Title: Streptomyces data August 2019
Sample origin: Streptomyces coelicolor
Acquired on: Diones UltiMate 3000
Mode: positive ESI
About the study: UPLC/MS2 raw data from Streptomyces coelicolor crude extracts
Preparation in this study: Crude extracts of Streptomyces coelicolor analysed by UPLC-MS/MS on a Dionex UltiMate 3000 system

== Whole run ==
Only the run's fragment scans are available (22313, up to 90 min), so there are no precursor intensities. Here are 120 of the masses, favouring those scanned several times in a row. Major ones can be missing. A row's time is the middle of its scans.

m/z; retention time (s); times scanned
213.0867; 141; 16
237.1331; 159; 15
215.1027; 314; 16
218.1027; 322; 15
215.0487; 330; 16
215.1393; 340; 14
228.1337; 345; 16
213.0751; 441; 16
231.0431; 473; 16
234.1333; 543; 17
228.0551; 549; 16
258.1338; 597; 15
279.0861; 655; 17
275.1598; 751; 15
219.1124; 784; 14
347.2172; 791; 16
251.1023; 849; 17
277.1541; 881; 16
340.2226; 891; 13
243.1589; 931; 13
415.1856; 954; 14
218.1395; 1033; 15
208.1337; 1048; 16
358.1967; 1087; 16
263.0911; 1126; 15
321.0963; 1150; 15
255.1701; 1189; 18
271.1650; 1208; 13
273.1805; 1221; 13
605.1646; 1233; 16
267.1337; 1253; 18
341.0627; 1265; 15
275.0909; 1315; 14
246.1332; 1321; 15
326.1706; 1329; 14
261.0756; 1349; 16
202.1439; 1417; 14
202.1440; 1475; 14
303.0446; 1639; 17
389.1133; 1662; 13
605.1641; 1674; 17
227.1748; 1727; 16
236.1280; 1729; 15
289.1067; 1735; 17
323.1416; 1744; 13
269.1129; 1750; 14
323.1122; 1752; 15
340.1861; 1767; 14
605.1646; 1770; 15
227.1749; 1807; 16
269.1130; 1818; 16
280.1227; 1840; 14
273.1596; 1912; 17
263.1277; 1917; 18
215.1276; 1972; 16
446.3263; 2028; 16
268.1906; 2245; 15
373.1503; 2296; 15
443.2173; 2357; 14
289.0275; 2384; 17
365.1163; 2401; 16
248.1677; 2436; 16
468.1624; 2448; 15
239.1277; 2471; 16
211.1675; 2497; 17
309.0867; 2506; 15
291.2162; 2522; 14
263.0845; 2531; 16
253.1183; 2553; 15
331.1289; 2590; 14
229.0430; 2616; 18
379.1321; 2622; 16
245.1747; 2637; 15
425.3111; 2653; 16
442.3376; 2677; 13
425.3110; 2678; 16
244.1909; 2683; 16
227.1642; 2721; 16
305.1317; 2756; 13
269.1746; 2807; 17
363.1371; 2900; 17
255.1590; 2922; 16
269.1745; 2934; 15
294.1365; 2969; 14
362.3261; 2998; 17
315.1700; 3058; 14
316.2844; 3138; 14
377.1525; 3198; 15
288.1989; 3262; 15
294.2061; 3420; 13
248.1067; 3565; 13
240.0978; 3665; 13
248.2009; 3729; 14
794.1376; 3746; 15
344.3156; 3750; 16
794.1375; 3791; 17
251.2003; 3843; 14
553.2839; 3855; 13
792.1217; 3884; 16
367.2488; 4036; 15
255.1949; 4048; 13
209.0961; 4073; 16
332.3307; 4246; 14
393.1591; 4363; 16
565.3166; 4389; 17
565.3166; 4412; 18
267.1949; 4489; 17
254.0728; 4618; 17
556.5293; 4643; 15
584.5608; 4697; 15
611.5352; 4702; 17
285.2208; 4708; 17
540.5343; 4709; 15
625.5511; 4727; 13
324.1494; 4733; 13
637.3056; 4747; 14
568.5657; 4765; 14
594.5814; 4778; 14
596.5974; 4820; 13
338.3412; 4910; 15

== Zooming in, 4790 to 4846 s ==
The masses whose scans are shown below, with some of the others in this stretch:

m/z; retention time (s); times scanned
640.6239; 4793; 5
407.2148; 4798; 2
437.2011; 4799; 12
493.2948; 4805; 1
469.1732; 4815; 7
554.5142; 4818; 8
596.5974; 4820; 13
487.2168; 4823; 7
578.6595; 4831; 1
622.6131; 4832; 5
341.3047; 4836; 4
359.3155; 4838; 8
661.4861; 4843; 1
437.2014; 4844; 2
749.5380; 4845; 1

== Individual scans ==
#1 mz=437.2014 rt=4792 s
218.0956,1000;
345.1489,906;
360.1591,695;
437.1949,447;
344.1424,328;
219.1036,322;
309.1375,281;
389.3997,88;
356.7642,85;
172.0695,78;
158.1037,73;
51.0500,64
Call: Likely formula C32H24N2 ([M+H]+, ion C32H25N2+).
Assigned peaks:
- 218.0956: C16H12N+
- 219.1036: C16H13N+•
- 309.1375: C22H17N2+ loss of C10H8
- 344.1424: C26H18N+ loss of C6H7N
- 345.1489: C26H19N+•
- 360.1591: C26H20N2+•
- 437.1949: C32H25N2+ (precursor)

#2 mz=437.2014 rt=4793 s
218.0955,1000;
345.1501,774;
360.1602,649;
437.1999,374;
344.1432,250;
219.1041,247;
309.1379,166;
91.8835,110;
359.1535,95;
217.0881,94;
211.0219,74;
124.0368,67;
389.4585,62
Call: Likely formula C32H24N2 ([M+H]+, ion C32H25N2+).
Assigned peaks:
- 218.0955: C16H12N+
- 219.1041: C16H13N+•
- 309.1379: C22H17N2+ loss of C10H8
- 344.1432: C26H18N+ loss of C6H7N
- 345.1501: C26H19N+•
- 359.1535: C26H19N2+ loss of C6H6
- 360.1602: C26H20N2+•
- 437.1999: C32H25N2+ (precursor)

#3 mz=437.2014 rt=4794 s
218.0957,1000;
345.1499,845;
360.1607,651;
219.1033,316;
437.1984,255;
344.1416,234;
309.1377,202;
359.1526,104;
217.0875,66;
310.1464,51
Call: Likely formula C32H24N2 ([M+H]+, ion C32H25N2+). Class: Naphthalenes.
Assigned peaks:
- 218.0957: C16H12N+
- 219.1033: C16H13N+•
- 309.1377: C22H17N2+ loss of C10H8
- 344.1416: C26H18N+ loss of C6H7N
- 345.1499: C26H19N+•
- 359.1526: C26H19N2+ loss of C6H6
- 360.1607: C26H20N2+•
- 437.1984: C32H25N2+ (precursor)

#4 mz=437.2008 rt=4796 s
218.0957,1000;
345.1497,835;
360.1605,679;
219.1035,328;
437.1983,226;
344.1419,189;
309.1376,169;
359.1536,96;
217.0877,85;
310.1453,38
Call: Likely formula C32H24N2 ([M+H]+, ion C32H25N2+).
Assigned peaks:
- 218.0957: C16H12N+
- 219.1035: C16H13N+•
- 309.1376: C22H17N2+ loss of C10H8
- 344.1419: C26H18N+ loss of C6H7N
- 345.1497: C26H19N+•
- 359.1536: C26H19N2+ loss of C6H6
- 360.1605: C26H20N2+•
- 437.1983: C32H25N2+ (precursor)

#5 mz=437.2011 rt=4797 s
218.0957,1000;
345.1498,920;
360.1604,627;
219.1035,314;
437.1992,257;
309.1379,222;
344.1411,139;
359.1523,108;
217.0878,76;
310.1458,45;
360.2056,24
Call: Likely formula C32H24N2 ([M+H]+, ion C32H25N2+).
Assigned peaks:
- 218.0957: C16H12N+
- 219.1035: C16H13N+•
- 309.1379: C22H17N2+ loss of C10H8
- 344.1411: C26H18N+ loss of C6H7N
- 345.1498: C26H19N+•
- 359.1523: C26H19N2+ loss of C6H6
- 360.1604: C26H20N2+•
- 437.1992: C32H25N2+ (precursor)

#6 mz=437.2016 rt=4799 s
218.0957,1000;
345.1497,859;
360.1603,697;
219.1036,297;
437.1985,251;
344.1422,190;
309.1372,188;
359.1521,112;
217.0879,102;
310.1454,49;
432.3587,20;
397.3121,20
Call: Likely formula C32H24N2 ([M+H]+, ion C32H25N2+).
Assigned peaks:
- 217.0879: C16H11N+•
- 218.0957: C16H12N+
- 219.1036: C16H13N+•
- 309.1372: C22H17N2+ loss of C10H8
- 344.1422: C26H18N+ loss of C6H7N
- 345.1497: C26H19N+•
- 359.1521: C26H19N2+ loss of C6H6
- 360.1603: C26H20N2+•
- 437.1985: C32H25N2+ (precursor)

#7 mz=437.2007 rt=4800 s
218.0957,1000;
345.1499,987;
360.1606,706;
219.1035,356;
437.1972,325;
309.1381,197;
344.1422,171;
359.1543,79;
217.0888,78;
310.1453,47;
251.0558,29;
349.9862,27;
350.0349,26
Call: Likely formula C32H24N2 ([M+H]+, ion C32H25N2+).
Assigned peaks:
- 218.0957: C16H12N+
- 219.1035: C16H13N+•
- 309.1381: C22H17N2+ loss of C10H8
- 344.1422: C26H18N+ loss of C6H7N
- 345.1499: C26H19N+•
- 359.1543: C26H19N2+ loss of C6H6
- 360.1606: C26H20N2+•
- 437.1972: C32H25N2+ (precursor)

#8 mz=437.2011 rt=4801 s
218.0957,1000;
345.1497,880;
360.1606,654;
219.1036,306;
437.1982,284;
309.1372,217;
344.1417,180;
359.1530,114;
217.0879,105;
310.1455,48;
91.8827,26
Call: Likely formula C32H24N2 ([M+H]+, ion C32H25N2+).
Assigned peaks:
- 217.0879: C16H11N+•
- 218.0957: C16H12N+
- 219.1036: C16H13N+•
- 309.1372: C22H17N2+ loss of C10H8
- 344.1417: C26H18N+ loss of C6H7N
- 345.1497: C26H19N+•
- 359.1530: C26H19N2+ loss of C6H6
- 360.1606: C26H20N2+•
- 437.1982: C32H25N2+ (precursor)

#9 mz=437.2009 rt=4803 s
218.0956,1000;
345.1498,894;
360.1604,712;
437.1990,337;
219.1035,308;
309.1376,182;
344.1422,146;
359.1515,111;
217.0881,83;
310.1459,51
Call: Likely formula C32H24N2 ([M+H]+, ion C32H25N2+). Class: Naphthalenes.
Assigned peaks:
- 218.0956: C16H12N+
- 219.1035: C16H13N+•
- 309.1376: C22H17N2+ loss of C10H8
- 344.1422: C26H18N+ loss of C6H7N
- 345.1498: C26H19N+•
- 359.1515: C26H19N2+ loss of C6H6
- 360.1604: C26H20N2+•
- 437.1990: C32H25N2+ (precursor)

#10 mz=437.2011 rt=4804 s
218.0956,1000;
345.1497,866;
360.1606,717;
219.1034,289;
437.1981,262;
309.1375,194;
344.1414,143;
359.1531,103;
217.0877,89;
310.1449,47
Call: Likely formula C32H24N2 ([M+H]+, ion C32H25N2+). Class: Naphthalenes.
Assigned peaks:
- 218.0956: C16H12N+
- 219.1034: C16H13N+•
- 309.1375: C22H17N2+ loss of C10H8
- 344.1414: C26H18N+ loss of C6H7N
- 345.1497: C26H19N+•
- 359.1531: C26H19N2+ loss of C6H6
- 360.1606: C26H20N2+•
- 437.1981: C32H25N2+ (precursor)

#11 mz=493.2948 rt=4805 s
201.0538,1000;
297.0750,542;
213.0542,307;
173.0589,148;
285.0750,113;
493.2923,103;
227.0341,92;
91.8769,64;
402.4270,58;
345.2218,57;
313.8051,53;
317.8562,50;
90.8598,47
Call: Ranked ion formulas (unconfirmed): C31H41O5+ 0.42. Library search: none.

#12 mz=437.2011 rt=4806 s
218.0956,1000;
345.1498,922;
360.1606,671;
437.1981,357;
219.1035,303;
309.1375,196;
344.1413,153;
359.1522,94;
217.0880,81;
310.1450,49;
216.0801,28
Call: Likely formula C32H24N2 ([M+H]+, ion C32H25N2+). Class: Naphthalenes.
Assigned peaks:
- 218.0956: C16H12N+
- 219.1035: C16H13N+•
- 309.1375: C22H17N2+ loss of C10H8
- 344.1413: C26H18N+ loss of C6H7N
- 345.1498: C26H19N+•
- 359.1522: C26H19N2+ loss of C6H6
- 360.1606: C26H20N2+•
- 437.1981: C32H25N2+ (precursor)

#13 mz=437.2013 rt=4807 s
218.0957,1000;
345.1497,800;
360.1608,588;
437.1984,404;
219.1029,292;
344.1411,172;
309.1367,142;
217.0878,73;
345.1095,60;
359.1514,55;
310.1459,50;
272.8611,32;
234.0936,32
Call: Likely formula C32H24N2 ([M+H]+, ion C32H25N2+).
Assigned peaks:
- 218.0957: C16H12N+
- 219.1029: C16H13N+•
- 309.1367: C22H17N2+ loss of C10H8
- 344.1411: C26H18N+ loss of C6H7N
- 345.1497: C26H19N+•
- 359.1514: C26H19N2+ loss of C6H6
- 360.1608: C26H20N2+•
- 437.1984: C32H25N2+ (precursor)

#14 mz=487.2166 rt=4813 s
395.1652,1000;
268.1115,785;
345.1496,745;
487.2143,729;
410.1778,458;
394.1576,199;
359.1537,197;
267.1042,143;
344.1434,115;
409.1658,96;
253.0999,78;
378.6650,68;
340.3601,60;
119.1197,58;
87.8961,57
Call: Likely formula C36H26N2 ([M+H]+, ion C36H27N2+).
Assigned peaks:
- 253.0999: C20H13+
- 267.1042: C20H13N+•
- 268.1115: C20H14N+
- 344.1434: C26H18N+ loss of C10H9N
- 345.1496: C26H19N+•
- 359.1537: C26H19N2+ loss of C10H8
- 394.1576: C30H20N+ loss of C6H7N
- 395.1652: C30H21N+•
- 410.1778: C30H22N2+•
- 487.2143: C36H27N2+ (precursor)

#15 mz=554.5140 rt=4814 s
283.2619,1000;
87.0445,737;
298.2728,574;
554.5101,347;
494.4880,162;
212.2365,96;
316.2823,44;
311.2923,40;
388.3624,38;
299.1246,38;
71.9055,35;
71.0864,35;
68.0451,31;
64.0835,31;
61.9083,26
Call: Likely formula C34H67NO4 ([M+H]+, ion C34H68NO4+).
Chance of each structure for C34H67NO4 [M+H]+:
- CCCCCCCCCCCCCCCC(=O)OCCN(CCCCCCCCCCCC)CCOC(C)=O (in silico) (12%)
- other (88%)
Assigned peaks:
- 87.0445: C4H7O2+
- 212.2365: C14H30N+
- 283.2619: C18H35O2+
- 298.2728: C18H36NO2+
- 311.2923: C20H39O2+
- 316.2823: C18H38NO3+
- 554.5101: C34H68NO4+ (precursor)

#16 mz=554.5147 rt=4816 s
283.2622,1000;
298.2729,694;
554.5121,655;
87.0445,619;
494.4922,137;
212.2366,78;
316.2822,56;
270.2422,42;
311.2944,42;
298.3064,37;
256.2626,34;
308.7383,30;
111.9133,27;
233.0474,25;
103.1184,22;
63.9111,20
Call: Likely formula C34H67NO4 ([M+H]+, ion C34H68NO4+).
Chance of each structure for C34H67NO4 [M+H]+:
- CCCCCCCCCCCCCCCC(=O)OCCN(CCCCCCCCCCCC)CCOC(C)=O (in silico) (12%)
- other (88%)
Assigned peaks:
- 87.0445: C4H7O2+
- 212.2366: C14H30N+
- 270.2422: C16H32NO2+
- 283.2622: C18H35O2+
- 298.2729: C18H36NO2+
- 311.2944: C20H39O2+
- 316.2822: C18H38NO3+
- 494.4922: C32H64NO2+ loss of C2H4O2
- 554.5121: C34H68NO4+ (precursor)

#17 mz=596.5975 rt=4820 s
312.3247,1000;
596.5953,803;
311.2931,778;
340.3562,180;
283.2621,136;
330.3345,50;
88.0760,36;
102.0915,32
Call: Composition C38H78NO3+; not identified further.
Assigned peaks:
- 283.2621: C18H35O2+
- 311.2931: C20H39O2+
- 312.3247: C20H42NO+
- 330.3345: C20H44NO2+
- 340.3562: C22H46NO+
- 596.5953: C38H78NO3+ (precursor)

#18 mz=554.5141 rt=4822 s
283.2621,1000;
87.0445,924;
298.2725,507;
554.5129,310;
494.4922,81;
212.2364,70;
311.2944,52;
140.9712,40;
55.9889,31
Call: Likely formula C34H67NO4 ([M+H]+, ion C34H68NO4+). Class: Fatty Acyls.
Chance of each structure for C34H67NO4 [M+H]+:
- CCCCCCCCCCCCCCCC(=O)OCCN(CCCCCCCCCCCC)CCOC(C)=O (in silico) (12%)
- other (88%)
Assigned peaks:
- 87.0445: C4H7O2+
- 212.2364: C14H30N+
- 283.2621: C18H35O2+
- 298.2725: C18H36NO2+
- 311.2944: C20H39O2+
- 494.4922: C32H64NO2+ loss of C2H4O2
- 554.5129: C34H68NO4+ (precursor)

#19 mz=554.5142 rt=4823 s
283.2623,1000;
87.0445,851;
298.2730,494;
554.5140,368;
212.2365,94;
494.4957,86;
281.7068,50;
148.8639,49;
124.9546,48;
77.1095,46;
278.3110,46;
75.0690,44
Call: Likely formula C34H67NO4 ([M+H]+, ion C34H68NO4+).
Chance of each structure for C34H67NO4 [M+H]+:
- CCCCCCCCCCCCCCCC(=O)OCCN(CCCCCCCCCCCC)CCOC(C)=O (in silico) (12%)
- other (88%)
Assigned peaks:
- 87.0445: C4H7O2+
- 212.2365: C14H30N+
- 283.2623: C18H35O2+
- 298.2730: C18H36NO2+
- 554.5140: C34H68NO4+ (precursor)

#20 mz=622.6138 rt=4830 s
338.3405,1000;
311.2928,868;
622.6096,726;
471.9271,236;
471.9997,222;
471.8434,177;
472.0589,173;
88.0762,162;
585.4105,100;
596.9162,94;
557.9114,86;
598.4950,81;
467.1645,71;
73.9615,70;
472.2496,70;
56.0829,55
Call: Ion formula probably C40H80NO3+. This scan alone may not settle the call.
Assigned peaks:
- 88.0762: C4H10NO+
- 311.2928: C20H39O2+
- 338.3405: C22H44NO+
- 622.6096: C40H80NO3+ (precursor)

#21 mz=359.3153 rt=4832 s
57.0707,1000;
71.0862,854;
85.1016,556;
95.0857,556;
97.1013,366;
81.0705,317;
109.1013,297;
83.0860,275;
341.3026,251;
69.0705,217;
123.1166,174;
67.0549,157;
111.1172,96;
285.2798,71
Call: MG 18:0, C21H42O4, [M+H]+ (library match). Branching and the place of the chain on the backbone are not determined.
Assigned peaks:
- 57.0707: C4H9+
- 67.0549: C5H7+
- 69.0705: C5H9+
- 71.0862: C5H11+
- 81.0705: C6H9+
- 83.0860: C6H11+
- 85.1016: C6H13+
- 95.0857: C7H11+
- 97.1013: C7H13+
- 109.1013: C8H13+
- 111.1172: C8H15+
- 123.1166: C9H15+
- 341.3026: C21H41O3+ loss of H2O

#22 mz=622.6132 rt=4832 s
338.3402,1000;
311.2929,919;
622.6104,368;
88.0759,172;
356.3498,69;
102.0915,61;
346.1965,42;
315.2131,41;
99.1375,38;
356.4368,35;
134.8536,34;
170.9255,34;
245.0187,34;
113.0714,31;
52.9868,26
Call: Composition C40H80NO3+; not identified further.
Assigned peaks:
- 88.0759: C4H10NO+
- 102.0915: C5H12NO+
- 311.2929: C20H39O2+
- 338.3402: C22H44NO+
- 356.3498: C22H46NO2+
- 622.6104: C40H80NO3+ (precursor)

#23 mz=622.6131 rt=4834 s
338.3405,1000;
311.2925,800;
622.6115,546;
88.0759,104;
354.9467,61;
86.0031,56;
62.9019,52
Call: Composition C40H80NO3+; not identified further.
Assigned peaks:
- 88.0759: C4H10NO+
- 311.2925: C20H39O2+
- 338.3405: C22H44NO+
- 622.6115: C40H80NO3+ (precursor)

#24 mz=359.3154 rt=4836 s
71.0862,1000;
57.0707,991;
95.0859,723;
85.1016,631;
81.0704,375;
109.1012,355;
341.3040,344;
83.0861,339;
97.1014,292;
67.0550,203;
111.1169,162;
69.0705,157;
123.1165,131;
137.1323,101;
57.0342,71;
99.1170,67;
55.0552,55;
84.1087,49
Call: Lipid MG 18:0 (C21H42O4, [M+H]+), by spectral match. The spectrum gives chain length, not branching or attachment site.
Assigned peaks:
- 57.0342: C3H5O+
- 57.0707: C4H9+
- 67.0550: C5H7+
- 69.0705: C5H9+
- 71.0862: C5H11+
- 81.0704: C6H9+
- 83.0861: C6H11+
- 85.1016: C6H13+
- 95.0859: C7H11+
- 97.1014: C7H13+
- 99.1170: C7H15+
- 109.1012: C8H13+
- 111.1169: C8H15+
- 123.1165: C9H15+
- 137.1323: C10H17+
- 341.3040: C21H41O3+ loss of H2O

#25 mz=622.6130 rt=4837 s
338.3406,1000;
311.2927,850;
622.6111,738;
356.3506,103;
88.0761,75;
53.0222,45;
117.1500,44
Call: Composition C40H80NO3+; not identified further.
Assigned peaks:
- 88.0761: C4H10NO+
- 311.2927: C20H39O2+
- 338.3406: C22H44NO+
- 356.3506: C22H46NO2+
- 622.6111: C40H80NO3+ (precursor)

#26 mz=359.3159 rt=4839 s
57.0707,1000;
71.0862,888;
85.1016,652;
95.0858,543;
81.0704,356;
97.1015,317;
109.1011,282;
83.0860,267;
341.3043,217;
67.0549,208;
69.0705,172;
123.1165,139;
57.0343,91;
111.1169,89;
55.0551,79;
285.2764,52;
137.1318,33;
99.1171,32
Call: Lipid MG 18:0 (C21H42O4, [M+H]+), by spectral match.
Assigned peaks:
- 55.0551: C4H7+
- 57.0343: C3H5O+
- 57.0707: C4H9+
- 67.0549: C5H7+
- 69.0705: C5H9+
- 71.0862: C5H11+
- 81.0704: C6H9+
- 83.0860: C6H11+
- 85.1016: C6H13+
- 95.0858: C7H11+
- 97.1015: C7H13+
- 99.1171: C7H15+
- 109.1011: C8H13+
- 111.1169: C8H15+
- 123.1165: C9H15+
- 137.1318: C10H17+
- 341.3043: C21H41O3+ loss of H2O

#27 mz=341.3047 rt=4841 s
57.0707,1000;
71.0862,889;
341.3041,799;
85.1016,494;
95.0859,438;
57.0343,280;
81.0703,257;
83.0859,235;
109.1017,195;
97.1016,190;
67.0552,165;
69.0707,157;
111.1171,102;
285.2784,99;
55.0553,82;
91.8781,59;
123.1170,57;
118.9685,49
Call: Elutes with scan 21, and the two masses fit one molecule, C21H42O4, as [M+H]+ there and [M+H-H2O]+ here. So this ion is probably C21H41O3+.
Assigned peaks:
- 57.0343: C3H5O+
- 57.0707: C4H9+
- 69.0707: C5H9+
- 71.0862: C5H11+
- 81.0703: C6H9+
- 83.0859: C6H11+
- 85.1016: C6H13+
- 95.0859: C7H11+
- 97.1016: C7H13+
- 109.1017: C8H13+
- 111.1171: C8H15+
- 123.1170: C9H15+
- 285.2784: C18H37O2+ loss of C3H4O
- 341.3041: C21H41O3+ (precursor)

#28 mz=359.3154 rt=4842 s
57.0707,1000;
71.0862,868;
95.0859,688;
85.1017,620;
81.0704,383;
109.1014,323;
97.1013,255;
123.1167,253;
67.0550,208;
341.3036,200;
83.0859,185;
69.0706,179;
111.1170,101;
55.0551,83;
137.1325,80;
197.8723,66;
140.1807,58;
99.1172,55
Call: Lipid MG 18:0 (C21H42O4, [M+H]+), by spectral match.
Assigned peaks:
- 55.0551: C4H7+
- 57.0707: C4H9+
- 67.0550: C5H7+
- 69.0706: C5H9+
- 71.0862: C5H11+
- 81.0704: C6H9+
- 83.0859: C6H11+
- 85.1017: C6H13+
- 95.0859: C7H11+
- 97.1013: C7H13+
- 99.1172: C7H15+
- 109.1014: C8H13+
- 111.1170: C8H15+
- 123.1167: C9H15+
- 137.1325: C10H17+
- 341.3036: C21H41O3+ loss of H2O

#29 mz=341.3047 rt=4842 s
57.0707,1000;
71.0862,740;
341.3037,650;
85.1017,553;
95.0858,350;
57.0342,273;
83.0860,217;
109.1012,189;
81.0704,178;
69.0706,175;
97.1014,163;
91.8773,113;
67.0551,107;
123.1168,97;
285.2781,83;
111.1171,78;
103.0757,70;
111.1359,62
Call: Comes out with scan 21, and the two masses fit one molecule, C21H42O4, as [M+H]+ there and [M+H-H2O]+ here. The ion is then C21H41O3+.
Assigned peaks:
- 57.0342: C3H5O+
- 57.0707: C4H9+
- 67.0551: C5H7+
- 69.0706: C5H9+
- 71.0862: C5H11+
- 81.0704: C6H9+
- 83.0860: C6H11+
- 85.1017: C6H13+
- 95.0858: C7H11+
- 97.1014: C7H13+
- 103.0757: C5H11O2+
- 109.1012: C8H13+
- 111.1171: C8H15+
- 123.1168: C9H15+
- 285.2781: C18H37O2+ loss of C3H4O
- 341.3037: C21H41O3+ (precursor)

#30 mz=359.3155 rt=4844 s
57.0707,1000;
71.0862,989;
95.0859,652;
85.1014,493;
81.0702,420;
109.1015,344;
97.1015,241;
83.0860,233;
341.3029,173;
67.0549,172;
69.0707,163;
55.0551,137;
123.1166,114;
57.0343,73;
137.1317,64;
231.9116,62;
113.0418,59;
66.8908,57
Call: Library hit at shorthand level: MG 18:0 | C21H42O4 | [M+H]+. The spectrum gives chain length, not branching or attachment site.
Assigned peaks:
- 55.0551: C4H7+
- 57.0343: C3H5O+
- 57.0707: C4H9+
- 67.0549: C5H7+
- 69.0707: C5H9+
- 71.0862: C5H11+
- 81.0702: C6H9+
- 83.0860: C6H11+
- 85.1014: C6H13+
- 95.0859: C7H11+
- 97.1015: C7H13+
- 109.1015: C8H13+
- 123.1166: C9H15+
- 137.1317: C10H17+
- 341.3029: C21H41O3+ loss of H2O

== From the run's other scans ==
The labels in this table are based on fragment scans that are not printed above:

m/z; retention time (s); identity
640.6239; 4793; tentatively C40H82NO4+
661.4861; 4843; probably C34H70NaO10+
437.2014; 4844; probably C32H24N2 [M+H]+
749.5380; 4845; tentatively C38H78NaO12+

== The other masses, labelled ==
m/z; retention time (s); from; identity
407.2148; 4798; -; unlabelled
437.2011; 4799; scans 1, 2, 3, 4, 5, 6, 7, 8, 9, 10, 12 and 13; probably C32H24N2 [M+H]+
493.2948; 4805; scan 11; unlabelled
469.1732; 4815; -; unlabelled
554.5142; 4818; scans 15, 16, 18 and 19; probably C34H67NO4 [M+H]+
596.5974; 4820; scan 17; C38H78NO3+
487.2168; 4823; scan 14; probably C36H26N2 [M+H]+
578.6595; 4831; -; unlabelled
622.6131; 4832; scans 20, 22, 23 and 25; tentatively C40H80NO3+
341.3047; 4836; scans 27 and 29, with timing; probably [M+H-H2O]+ of the molecule that gives 359.3155 (putatively MG 18:0)
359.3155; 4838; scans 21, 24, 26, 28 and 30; putatively MG 18:0, C21H42O4 [M+H]+

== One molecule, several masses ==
- At 4838 s, 2 masses probably come from one molecule, putatively MG 18:0 (C21H42O4): 359.3155 [M+H]+ and 341.3047 [M+H-H2O]+.